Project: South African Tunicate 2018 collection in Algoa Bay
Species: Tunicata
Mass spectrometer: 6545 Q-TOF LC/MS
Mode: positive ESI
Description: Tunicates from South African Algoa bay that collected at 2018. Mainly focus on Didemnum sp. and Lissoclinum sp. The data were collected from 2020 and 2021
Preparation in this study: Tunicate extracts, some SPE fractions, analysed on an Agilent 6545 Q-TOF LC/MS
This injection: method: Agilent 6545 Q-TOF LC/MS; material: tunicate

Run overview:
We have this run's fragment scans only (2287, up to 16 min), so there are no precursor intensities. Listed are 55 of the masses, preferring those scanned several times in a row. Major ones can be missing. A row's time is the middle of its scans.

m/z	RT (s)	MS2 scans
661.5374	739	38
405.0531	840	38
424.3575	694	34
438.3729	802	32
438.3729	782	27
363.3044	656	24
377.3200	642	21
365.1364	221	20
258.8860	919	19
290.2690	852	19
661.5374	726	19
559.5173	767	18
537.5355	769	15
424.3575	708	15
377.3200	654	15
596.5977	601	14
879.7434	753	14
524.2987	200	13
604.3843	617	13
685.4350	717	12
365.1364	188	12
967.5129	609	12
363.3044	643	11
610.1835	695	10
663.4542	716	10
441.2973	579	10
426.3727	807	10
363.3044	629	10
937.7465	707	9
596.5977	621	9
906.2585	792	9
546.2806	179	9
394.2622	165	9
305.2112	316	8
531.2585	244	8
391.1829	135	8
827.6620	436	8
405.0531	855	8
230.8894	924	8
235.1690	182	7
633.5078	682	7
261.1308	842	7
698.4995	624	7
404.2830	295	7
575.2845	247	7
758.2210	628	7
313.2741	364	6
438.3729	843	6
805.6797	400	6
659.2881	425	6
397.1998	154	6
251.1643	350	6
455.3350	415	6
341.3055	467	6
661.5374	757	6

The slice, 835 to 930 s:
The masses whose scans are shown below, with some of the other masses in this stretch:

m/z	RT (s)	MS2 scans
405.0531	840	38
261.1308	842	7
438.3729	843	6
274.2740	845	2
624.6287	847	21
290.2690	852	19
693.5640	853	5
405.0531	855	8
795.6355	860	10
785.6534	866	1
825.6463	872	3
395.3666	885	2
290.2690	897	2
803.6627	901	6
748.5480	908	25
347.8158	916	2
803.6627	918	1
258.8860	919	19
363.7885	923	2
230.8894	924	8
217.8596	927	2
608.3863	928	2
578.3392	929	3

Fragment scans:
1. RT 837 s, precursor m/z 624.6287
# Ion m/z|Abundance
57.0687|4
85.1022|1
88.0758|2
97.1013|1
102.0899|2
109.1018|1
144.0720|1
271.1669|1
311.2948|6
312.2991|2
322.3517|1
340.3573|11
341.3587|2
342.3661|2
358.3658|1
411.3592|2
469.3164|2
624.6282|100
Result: The ion is C40H82NO3+. This scan alone may not settle the call.

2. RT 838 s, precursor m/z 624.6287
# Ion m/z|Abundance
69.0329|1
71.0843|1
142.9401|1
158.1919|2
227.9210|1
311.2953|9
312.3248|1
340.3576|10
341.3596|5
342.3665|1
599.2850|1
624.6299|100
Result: Tentatively 2-[2-hydroxyethyl(octadecyl)amino]ethyl octadecanoate, CCCCCCCCCCCCCCCCCCN(CCO)CCOC(=O)CCCCCCCCCCCCCCCCC or a related isomer (C40H81NO3, [M+H]+). Class: Fatty Acyls.
Assigned peaks:
- 69.0329: C4H5O+
- 311.2953: C20H39O2+
- 312.3248: C20H42NO+
- 340.3576: C22H46NO+
- 624.6299: precursor

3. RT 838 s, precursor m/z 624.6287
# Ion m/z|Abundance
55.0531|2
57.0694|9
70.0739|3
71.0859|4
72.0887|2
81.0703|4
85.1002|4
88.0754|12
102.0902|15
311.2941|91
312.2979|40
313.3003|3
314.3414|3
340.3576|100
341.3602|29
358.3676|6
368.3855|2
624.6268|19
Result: [M+H]+ of C40H81NO3; probably 2-[2-hydroxyethyl(octadecyl)amino]ethyl octadecanoate, CCCCCCCCCCCCCCCCCCN(CCO)CCOC(=O)CCCCCCCCCCCCCCCCC or a near isomer. Class: Fatty Acyls.
Assigned peaks:
- 57.0694: C4H9+
- 71.0859: C5H11+
- 85.1002: C6H13+
- 88.0754: C4H10NO+
- 311.2941: C20H39O2+
- 340.3576: C22H46NO+
- 358.3676: C22H48NO2+
- 624.6268: precursor

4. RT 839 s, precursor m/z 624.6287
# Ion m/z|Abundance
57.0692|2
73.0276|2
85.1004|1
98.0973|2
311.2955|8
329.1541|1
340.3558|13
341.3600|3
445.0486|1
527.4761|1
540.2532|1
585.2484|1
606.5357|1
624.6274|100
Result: Likely formula C40H81NO3 ([M+H]+, ion C40H82NO3+). Class: Fatty Acyls.
Ranked candidates for C40H81NO3 [M+H]+:
- 2-[2-hydroxyethyl(octadecyl)amino]ethyl octadecanoate, CCCCCCCCCCCCCCCCCCN(CCO)CCOC(=O)CCCCCCCCCCCCCCCCC: 0.21
- other: 0.79
Assigned peaks:
- 57.0692: C4H9+
- 73.0276: C3H5O2+
- 85.1004: C6H13+
- 98.0973: C6H12N+
- 311.2955: C20H39O2+
- 340.3558: C22H46NO+
- 624.6274: precursor

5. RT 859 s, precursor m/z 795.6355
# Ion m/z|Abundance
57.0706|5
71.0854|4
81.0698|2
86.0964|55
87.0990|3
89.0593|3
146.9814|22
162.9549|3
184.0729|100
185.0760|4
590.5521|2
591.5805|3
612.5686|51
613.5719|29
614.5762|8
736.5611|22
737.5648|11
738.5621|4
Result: Tentative composition C44H89N2NaO6P+.
Assigned peaks:
- 57.0706: C4H9+
- 71.0854: C5H11+
- 86.0964: C5H12N+
- 146.9814: C2H5NaO4P+
- 736.5611: C41H80NNaO6P+

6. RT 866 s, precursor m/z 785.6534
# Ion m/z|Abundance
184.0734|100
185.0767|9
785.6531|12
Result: [M+H]+ of SM 40:2;O2, C45H89N2O6P.
Assigned peaks:
- 184.0734: C5H15NO4P+
- 785.6531: precursor

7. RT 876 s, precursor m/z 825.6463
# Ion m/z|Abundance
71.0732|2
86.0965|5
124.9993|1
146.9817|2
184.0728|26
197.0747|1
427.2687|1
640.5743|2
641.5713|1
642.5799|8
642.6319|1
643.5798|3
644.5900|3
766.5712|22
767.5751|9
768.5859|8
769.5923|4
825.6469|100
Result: The ion is C45H91N2NaO7P+.
Assigned peaks:
- 86.0965: C5H12N+
- 146.9817: C2H5NaO4P+
- 766.5712: C42H82NNaO7P+
- 768.5859: C42H84NNaO7P+
- 825.6469: precursor

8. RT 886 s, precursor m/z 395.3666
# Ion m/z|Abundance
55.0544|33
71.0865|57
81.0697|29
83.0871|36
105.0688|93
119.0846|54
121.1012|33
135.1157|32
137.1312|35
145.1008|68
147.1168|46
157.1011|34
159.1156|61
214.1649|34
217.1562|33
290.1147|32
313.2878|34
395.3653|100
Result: Tentative composition C29H47+.

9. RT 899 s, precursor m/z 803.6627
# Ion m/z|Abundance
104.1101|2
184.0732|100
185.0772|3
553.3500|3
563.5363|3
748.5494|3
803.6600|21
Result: Tentative composition C45H92N2O7P+.
Assigned peaks:
- 184.0732: C5H15NO4P+
- 803.6600: precursor

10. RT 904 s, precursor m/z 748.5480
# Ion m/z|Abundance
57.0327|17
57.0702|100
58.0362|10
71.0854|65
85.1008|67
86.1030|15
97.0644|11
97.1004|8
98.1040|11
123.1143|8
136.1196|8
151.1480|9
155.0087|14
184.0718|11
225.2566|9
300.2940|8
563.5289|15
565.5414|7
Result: Tentative composition C40H79NO9P+.
Assigned peaks:
- 57.0327: C3H5O+
- 57.0702: C4H9+
- 71.0854: C5H11+
- 85.1008: C6H13+
- 97.0644: C6H9O+
- 97.1004: C7H13+
- 151.1480: C11H19+
- 225.2566: C16H33+

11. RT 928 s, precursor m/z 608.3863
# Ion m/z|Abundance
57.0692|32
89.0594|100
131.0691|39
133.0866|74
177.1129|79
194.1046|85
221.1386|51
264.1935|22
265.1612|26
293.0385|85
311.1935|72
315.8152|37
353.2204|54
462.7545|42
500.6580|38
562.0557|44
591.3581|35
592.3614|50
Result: Tentative composition C26H58NO14+.

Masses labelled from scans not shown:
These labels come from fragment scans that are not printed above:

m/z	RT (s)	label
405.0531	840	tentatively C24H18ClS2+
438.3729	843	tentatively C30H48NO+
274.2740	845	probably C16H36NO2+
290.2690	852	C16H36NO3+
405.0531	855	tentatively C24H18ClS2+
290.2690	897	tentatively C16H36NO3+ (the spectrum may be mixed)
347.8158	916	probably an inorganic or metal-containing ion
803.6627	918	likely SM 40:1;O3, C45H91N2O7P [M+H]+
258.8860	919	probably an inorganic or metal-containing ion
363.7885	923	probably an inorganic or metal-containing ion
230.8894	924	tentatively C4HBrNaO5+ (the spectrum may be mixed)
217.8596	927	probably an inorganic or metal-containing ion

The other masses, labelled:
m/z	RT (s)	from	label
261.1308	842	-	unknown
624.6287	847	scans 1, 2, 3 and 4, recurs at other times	likely 2-[2-hydroxyethyl(octadecyl)amino]ethyl octadecanoate or an isomer, C40H81NO3 [M+H]+, usually a lab contaminant (perhaps background, or a peak's tail)
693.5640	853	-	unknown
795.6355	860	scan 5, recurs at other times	tentatively C44H89N2NaO6P+ (perhaps background, or a peak's tail)
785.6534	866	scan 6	SM 40:2;O2, C45H89N2O6P [M+H]+
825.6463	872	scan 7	C45H91N2NaO7P+
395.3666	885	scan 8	tentatively C29H47+
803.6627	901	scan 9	tentatively C45H92N2O7P+
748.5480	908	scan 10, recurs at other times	tentatively C40H79NO9P+ (perhaps background, or a peak's tail)
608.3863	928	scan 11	tentatively C26H58NO14+
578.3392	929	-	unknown